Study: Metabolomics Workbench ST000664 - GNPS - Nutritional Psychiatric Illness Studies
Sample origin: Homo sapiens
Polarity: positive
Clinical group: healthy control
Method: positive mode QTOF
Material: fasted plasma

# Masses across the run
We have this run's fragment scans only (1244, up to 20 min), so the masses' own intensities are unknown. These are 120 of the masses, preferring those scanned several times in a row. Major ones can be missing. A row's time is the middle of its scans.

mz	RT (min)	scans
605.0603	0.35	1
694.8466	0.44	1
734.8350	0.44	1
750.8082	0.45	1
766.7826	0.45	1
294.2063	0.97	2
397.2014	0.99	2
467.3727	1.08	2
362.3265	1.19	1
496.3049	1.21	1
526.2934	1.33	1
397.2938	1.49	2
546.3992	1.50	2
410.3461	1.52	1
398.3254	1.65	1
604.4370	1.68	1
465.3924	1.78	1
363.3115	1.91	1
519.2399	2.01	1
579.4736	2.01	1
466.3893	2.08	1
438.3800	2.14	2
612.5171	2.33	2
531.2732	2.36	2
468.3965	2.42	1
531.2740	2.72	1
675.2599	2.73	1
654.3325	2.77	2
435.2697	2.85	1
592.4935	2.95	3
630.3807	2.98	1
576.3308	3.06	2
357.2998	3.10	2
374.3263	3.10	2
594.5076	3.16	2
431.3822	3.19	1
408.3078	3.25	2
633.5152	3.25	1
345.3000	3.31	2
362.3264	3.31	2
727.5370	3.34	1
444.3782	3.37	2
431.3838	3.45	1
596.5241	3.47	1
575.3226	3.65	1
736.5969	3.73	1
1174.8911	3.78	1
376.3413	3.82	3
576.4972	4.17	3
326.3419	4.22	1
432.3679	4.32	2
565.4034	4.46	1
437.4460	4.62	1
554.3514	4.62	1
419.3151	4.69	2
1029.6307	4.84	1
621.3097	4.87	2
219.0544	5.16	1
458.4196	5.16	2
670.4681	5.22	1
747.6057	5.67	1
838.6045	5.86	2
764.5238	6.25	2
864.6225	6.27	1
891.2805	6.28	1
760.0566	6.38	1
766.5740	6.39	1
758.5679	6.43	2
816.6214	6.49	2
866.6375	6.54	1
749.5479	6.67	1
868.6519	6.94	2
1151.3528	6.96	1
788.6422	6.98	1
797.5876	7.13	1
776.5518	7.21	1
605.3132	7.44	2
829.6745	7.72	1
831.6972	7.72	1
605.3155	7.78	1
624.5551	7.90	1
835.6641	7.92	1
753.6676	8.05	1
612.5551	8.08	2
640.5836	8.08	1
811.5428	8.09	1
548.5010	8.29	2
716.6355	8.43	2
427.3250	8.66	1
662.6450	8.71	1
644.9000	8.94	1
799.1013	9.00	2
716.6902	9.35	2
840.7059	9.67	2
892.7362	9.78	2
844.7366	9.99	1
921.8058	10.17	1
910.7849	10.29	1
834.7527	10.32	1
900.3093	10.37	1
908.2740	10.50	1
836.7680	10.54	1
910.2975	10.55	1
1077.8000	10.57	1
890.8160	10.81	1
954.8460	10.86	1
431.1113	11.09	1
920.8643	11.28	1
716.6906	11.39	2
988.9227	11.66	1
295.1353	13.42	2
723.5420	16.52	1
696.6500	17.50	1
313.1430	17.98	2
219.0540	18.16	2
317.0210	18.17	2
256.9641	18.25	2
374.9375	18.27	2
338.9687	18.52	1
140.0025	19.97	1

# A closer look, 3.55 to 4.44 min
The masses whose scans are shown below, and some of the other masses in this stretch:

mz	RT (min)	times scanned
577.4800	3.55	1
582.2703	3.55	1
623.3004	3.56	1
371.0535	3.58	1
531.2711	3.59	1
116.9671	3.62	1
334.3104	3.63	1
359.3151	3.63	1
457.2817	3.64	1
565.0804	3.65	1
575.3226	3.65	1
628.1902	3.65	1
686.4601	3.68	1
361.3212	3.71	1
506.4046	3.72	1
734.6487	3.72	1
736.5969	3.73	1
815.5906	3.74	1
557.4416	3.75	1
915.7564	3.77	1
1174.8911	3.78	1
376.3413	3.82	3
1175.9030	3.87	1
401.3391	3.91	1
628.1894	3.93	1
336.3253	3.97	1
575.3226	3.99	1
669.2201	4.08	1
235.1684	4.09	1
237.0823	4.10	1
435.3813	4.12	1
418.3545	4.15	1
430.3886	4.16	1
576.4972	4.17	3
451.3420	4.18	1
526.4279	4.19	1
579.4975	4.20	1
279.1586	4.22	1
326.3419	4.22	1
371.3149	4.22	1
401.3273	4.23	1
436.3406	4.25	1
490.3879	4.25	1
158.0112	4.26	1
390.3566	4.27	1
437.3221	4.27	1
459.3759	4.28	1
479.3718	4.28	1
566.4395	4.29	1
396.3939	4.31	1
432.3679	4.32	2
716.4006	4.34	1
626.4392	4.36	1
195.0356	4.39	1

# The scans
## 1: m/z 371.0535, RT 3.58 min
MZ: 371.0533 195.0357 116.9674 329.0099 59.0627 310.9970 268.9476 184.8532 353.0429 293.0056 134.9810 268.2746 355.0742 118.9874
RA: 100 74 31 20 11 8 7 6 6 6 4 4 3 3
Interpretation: Reads as metal adduct ion.

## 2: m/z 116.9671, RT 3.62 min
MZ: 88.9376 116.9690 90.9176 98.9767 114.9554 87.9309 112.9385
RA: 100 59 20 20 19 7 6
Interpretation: Reads as inorganic or metal-containing ion.

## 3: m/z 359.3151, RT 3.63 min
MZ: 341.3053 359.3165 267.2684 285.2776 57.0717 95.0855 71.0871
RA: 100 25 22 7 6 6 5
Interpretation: C21H42O4, [M+H]+: MG 18:0 or an isomer (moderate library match). (monoacylglycerol).
Fragment ions:
- 359.3165 C21H43O4+ (precursor)
- 341.3053 C21H41O3+ loss of H2O
- 285.2776 C18H37O2+ loss of C3H6O2
- 267.2684 C18H35O+ loss of C3H8O3
- 95.0855 C7H11+

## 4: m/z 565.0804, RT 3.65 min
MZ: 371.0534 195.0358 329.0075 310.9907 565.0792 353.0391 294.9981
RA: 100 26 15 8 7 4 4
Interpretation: Tentative formulas, best first: C16H27N2O16P2+ 0.22.

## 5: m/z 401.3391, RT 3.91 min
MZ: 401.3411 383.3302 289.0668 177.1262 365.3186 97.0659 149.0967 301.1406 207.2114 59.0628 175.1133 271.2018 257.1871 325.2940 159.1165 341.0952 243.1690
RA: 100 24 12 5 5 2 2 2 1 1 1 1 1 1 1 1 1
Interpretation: [M+H]+ of C27H44O2; probably 7-alpha-hydroxy-4-cholesten-3-one, CC(C)CCCC(C)C1CCC2C3C(O)CC4=CC(=O)CCC4(C)C3CCC12C or a near isomer. Class: Steroids and steroid derivatives.
Structure candidates for C27H44O2 [M+H]+, most likely first:
- 39% 7-alpha-hydroxy-4-cholesten-3-one, CC(C)CCCC(C)C1CCC2C3C(O)CC4=CC(=O)CCC4(C)C3CCC12C
- 12% CC(C)CCCC(C)C1CCC2C3C(O)CC4=CCC(=O)CC4(C)C3CCC12C
- 10% CC(C)CCCC(C)C1CC(O)C2C3CC=C4CC(=O)CCC4(C)C3CCC12C
- 6% 7-Dehydrocholesterol 5,6-oxide, CC(C)CCCC(C)C1CCC2C3=CC4OC45CC(O)CCC5(C)C3CCC21C
- 5% CC(C)CCCC(C)C1CC(O)C2C3=CC(=O)C4CCCCC4(C)C3CCC12C
- 28% none of these
Fragment ions:
- 401.3411 C27H45O2+ (precursor)
- 383.3302 C27H43O+ loss of H2O
- 365.3186 C27H41+ loss of 2 H2O
- 207.2114 C15H27+ loss of C12H18O2
- 175.1133 C12H15O+
- 159.1165 C12H15+
- 149.0967 C10H13O+
- 97.0659 C6H9O+

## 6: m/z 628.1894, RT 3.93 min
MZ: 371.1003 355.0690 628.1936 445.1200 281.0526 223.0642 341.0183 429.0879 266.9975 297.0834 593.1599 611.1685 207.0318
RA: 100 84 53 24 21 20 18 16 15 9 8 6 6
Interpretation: No confident match or formula.

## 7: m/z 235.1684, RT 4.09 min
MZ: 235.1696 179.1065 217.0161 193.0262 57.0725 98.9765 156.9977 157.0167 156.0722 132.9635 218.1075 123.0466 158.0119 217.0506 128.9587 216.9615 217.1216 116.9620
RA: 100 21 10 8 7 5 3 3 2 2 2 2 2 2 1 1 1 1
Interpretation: Ion formula probably C15H23O2+. A better scan would help confirm this.

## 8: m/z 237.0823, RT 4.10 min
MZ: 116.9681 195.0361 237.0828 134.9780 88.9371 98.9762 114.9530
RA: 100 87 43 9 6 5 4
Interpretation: Reads as inorganic or metal-containing ion.

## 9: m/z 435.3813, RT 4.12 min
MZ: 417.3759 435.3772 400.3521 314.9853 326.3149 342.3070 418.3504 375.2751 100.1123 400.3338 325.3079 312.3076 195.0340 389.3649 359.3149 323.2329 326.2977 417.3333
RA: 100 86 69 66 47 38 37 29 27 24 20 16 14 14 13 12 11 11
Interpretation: Small ions: 100.1123 C6H14N+.

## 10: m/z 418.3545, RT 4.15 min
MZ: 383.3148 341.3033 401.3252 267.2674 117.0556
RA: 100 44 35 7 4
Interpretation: Ion C23H48NO5+, likely [M+NH4]+ of C23H44O5; structure open. Class: Glycerolipids.
Fragment ions:
- 401.3252 C23H45O5+ loss of NH3
- 383.3148 C23H43O4+ loss of H2O + NH3
- 267.2674 C18H35O+ loss of C5H13NO4
- 117.0556 C5H9O3+

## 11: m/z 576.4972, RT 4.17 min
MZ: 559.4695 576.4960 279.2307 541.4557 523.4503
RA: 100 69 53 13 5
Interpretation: Ion C36H66NO4+, likely [M+NH4]+ of C36H62O4; structure open. Class: Fatty Acyls.
Fragment ions:
- 576.4960 C36H66NO4+ (precursor)
- 559.4695 C36H63O4+ loss of NH3
- 523.4503 C36H59O2+ loss of 2 H2O + NH3
- 279.2307 C18H31O2+

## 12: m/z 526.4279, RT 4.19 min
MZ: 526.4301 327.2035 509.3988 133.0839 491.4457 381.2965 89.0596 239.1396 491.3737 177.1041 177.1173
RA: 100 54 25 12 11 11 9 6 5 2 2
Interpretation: Composition C27H60NO8+; not identified further. A better scan would help confirm this.

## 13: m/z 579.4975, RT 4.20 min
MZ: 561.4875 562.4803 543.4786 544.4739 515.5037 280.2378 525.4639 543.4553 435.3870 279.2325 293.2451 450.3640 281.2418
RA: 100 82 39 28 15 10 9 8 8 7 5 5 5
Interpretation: Ion C36H67O5+, likely [M+H]+ of C36H66O5; structure open.
Fragment ions:
- 561.4875 C36H65O4+ loss of H2O
- 543.4786 C36H63O3+ loss of 2 H2O
- 525.4639 C36H61O2+ loss of 3 H2O
- 435.3870 C28H51O3+ loss of C8H16O2
- 279.2325 C18H31O2+

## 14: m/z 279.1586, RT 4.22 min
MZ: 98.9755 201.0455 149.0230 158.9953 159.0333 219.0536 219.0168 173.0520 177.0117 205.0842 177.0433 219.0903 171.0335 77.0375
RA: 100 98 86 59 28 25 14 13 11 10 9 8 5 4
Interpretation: Ion formula probably C16H23O4+. May be an in-source fragment.

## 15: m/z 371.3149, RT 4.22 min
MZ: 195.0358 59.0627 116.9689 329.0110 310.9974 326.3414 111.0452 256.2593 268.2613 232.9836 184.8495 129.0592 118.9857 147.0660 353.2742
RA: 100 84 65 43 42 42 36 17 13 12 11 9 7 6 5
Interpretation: Ion formula probably C22H43O4+. A better scan would help confirm this. Some main peaks are unassigned, so the spectrum may be mixed.

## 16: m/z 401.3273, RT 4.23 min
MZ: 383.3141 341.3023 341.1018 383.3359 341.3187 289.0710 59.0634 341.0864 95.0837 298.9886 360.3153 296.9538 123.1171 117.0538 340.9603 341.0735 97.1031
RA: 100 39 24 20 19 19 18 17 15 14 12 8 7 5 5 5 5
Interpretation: Elutes with scan 10, and together they fit one molecule, C23H44O5, as [M+NH4]+ there and [M+H]+ here. The ion is then C23H45O5+.

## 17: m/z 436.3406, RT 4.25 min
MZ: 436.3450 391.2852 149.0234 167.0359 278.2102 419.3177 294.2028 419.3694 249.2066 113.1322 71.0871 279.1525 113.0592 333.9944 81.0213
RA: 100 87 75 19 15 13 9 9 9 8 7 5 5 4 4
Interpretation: Ion C26H46NO4+, likely [M+NH4]+ of C26H42O4; structure open. Class: Benzene and substituted derivatives.
Fragment ions:
- 436.3450 C26H46NO4+ (precursor)
- 419.3177 C26H43O4+ loss of NH3
- 391.2852 C24H39O4+ loss of C2H7N
- 278.2102 C17H28NO2+ loss of C9H18O2
- 249.2066 C13H29O4+ loss of C13H17N
- 149.0234 C8H5O3+
- 113.1322 C8H17+
- 113.0592 C6H9O2+

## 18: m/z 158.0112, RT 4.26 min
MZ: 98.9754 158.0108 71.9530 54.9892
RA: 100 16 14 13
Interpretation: Reads as inorganic or metal-containing ion.

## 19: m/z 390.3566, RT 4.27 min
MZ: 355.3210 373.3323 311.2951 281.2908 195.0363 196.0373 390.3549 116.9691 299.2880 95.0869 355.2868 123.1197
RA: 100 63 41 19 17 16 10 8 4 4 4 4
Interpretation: Ion C22H48NO4+, likely [M+NH4]+ of C22H44O4; structure open. Class: Glycerolipids.
Fragment ions:
- 390.3549 C22H48NO4+ (precursor)
- 373.3323 C22H45O4+ loss of NH3
- 355.3210 C22H43O3+ loss of H2O + NH3
- 311.2951 C20H39O2+
- 95.0869 C7H11+

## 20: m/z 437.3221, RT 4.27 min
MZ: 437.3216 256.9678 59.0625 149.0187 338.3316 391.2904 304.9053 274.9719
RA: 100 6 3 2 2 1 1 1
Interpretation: Composition C24H46NaO5+; not identified further. Another ion of the same compound would help confirm this.

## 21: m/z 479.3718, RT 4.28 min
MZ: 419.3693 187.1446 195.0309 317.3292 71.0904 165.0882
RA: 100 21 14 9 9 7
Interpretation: Composition C29H51O5+; not identified further. A better scan would help confirm this.

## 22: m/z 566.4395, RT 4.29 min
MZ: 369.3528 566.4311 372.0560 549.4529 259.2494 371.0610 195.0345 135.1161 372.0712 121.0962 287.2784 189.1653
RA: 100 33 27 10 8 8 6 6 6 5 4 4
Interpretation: Tentatively cholesteryl galactoside, CC(C)CCCC(C)C1CCC2C3CC=C4CC(OC5OC(CO)C(O)C(O)C5O)CCC4(C)C3CCC12C or a related isomer (C33H56O6, [M+NH4]+). Class: Steroids and steroid derivatives. A better scan would help confirm this.
Fragment ions:
- 369.3528 C27H45+ loss of C6H15NO6
- 189.1653 C14H21+
- 135.1161 C10H15+

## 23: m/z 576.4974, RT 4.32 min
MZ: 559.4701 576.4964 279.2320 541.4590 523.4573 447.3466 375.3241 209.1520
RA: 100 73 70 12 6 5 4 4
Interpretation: Ion C36H66NO4+, likely [M+NH4]+ of C36H62O4; structure open. Class: Fatty Acyls.
Fragment ions:
- 576.4964 C36H66NO4+ (precursor)
- 559.4701 C36H63O4+ loss of NH3
- 541.4590 C36H61O3+ loss of H2O + NH3
- 447.3466 C28H47O4+ loss of C8H19N
- 375.3241 C25H43O2+
- 279.2320 C18H31O2+

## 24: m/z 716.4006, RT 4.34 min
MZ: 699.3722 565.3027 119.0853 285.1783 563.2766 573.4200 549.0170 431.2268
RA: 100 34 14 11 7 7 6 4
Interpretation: Small ions: 119.0853 C9H11+.

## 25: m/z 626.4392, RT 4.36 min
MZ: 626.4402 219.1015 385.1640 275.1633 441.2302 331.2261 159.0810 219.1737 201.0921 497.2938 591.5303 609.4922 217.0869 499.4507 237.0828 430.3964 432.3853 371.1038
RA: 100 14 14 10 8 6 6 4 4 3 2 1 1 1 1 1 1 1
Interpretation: [M+NH4]+ of C38H56O6; best candidate, uncertain: CC(C)(C)c1cc(CCC(=O)OCC=CCOC(=O)CCc2cc(C(C)(C)C)c(O)c(C(C)(C)C)c2)cc(C(C)(C)C)c1O.
Structure candidates for C38H56O6 [M+NH4]+, most likely first:
- 54% CC(C)(C)c1cc(CCC(=O)OCC=CCOC(=O)CCc2cc(C(C)(C)C)c(O)c(C(C)(C)C)c2)cc(C(C)(C)C)c1O
- 46% none of these
Fragment ions:
- 626.4402 C38H60NO6+ (precursor)
- 497.2938 C30H41O6+ loss of C8H19N
- 441.2302 C26H33O6+ loss of C12H27N
- 432.3853 C28H50NO2+ loss of C10H10O4
- 385.1640 C22H25O6+
- 331.2261 C21H31O3+
- 275.1633 C17H23O3+
- 219.1737 C15H23O+
- 219.1015 C13H15O3+
- 217.0869 C13H13O3+
- 201.0921 C13H13O2+
- 159.0810 C11H11O+

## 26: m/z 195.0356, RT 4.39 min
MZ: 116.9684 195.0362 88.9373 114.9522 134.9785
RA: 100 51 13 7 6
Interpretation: Reads as inorganic or metal-containing ion.

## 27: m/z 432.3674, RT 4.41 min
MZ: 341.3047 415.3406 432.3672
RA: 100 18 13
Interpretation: Ion C24H50NO5+, likely [M+NH4]+ of C24H46O5; structure open.
Fragment ions:
- 432.3672 C24H50NO5+ (precursor)
- 415.3406 C24H47O5+ loss of NH3
- 341.3047 C21H41O3+ loss of C3H9NO2

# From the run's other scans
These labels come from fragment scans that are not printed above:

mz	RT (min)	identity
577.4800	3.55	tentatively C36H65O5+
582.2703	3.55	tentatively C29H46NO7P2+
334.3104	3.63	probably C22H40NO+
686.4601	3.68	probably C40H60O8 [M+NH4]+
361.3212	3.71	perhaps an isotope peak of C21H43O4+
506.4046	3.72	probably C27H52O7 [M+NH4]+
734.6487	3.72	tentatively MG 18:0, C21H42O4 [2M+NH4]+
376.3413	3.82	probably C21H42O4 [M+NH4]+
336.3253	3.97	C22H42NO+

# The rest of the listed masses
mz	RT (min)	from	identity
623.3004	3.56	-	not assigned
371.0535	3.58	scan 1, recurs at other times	probably a metal adduct ion (perhaps background, or a peak's tail)
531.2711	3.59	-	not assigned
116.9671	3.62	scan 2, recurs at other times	probably an inorganic or metal-containing ion (perhaps background, or a peak's tail)
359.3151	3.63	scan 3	tentatively MG 18:0 or an isomer, C21H42O4 [M+H]+
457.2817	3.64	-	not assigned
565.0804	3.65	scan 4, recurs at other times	not assigned (perhaps background, or a peak's tail)
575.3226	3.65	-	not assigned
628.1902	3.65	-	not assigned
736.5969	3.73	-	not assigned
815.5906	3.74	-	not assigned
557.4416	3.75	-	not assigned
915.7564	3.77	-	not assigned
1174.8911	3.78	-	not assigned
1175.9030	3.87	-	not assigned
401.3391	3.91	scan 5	likely 7-alpha-hydroxy-4-cholesten-3-one or an isomer, C27H44O2 [M+H]+
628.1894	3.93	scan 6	not assigned
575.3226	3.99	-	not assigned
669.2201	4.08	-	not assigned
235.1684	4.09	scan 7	tentatively C15H23O2+
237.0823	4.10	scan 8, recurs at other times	probably an inorganic or metal-containing ion (perhaps background, or a peak's tail)
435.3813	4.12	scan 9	not assigned
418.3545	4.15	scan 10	probably C23H44O5 [M+NH4]+
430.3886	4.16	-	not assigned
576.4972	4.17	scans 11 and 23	probably C36H62O4 [M+NH4]+
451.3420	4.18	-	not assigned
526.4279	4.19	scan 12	probably C27H60NO8+
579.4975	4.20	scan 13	probably C36H66O5 [M+H]+
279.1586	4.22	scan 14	tentatively C16H23O4+
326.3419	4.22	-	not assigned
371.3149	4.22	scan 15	tentatively C22H43O4+ (the spectrum may be mixed)
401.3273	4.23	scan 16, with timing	probably [M+H]+ of the molecule that gives 418.3545 (C23H44O5)
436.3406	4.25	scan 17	probably C26H42O4 [M+NH4]+
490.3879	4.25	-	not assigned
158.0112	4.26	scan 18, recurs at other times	probably an inorganic or metal-containing ion (perhaps background, or a peak's tail)
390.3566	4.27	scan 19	probably C22H44O4 [M+NH4]+
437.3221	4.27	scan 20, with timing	probably [M+Na]+ of the molecule that gives 432.3679 (C24H46O5)
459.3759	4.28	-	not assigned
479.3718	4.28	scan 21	probably C29H51O5+
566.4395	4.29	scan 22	tentatively cholesteryl galactoside or an isomer, C33H56O6 [M+NH4]+
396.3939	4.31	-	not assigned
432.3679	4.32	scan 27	probably C24H46O5 [M+NH4]+
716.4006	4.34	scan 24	not assigned
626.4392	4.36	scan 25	tentatively CC(C)(C)c1cc(CCC(=O)OCC=CCOC(=O)CCc2cc(C(C)(C)C)c(O)c(C(C)(C)C)c2)cc(C(C)(C)C)c1O, C38H56O6 [M+NH4]+, usually a lab contaminant
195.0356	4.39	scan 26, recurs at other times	probably an inorganic or metal-containing ion (perhaps background, or a peak's tail)

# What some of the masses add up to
- At 4.15 min, 2 masses probably come from one molecule, C23H44O5: 418.3545 [M+NH4]+ and 401.3273 [M+H]+.
- At 4.32 min, 2 masses probably come from one molecule, C24H46O5: 432.3679 [M+NH4]+ and 437.3221 [M+Na]+.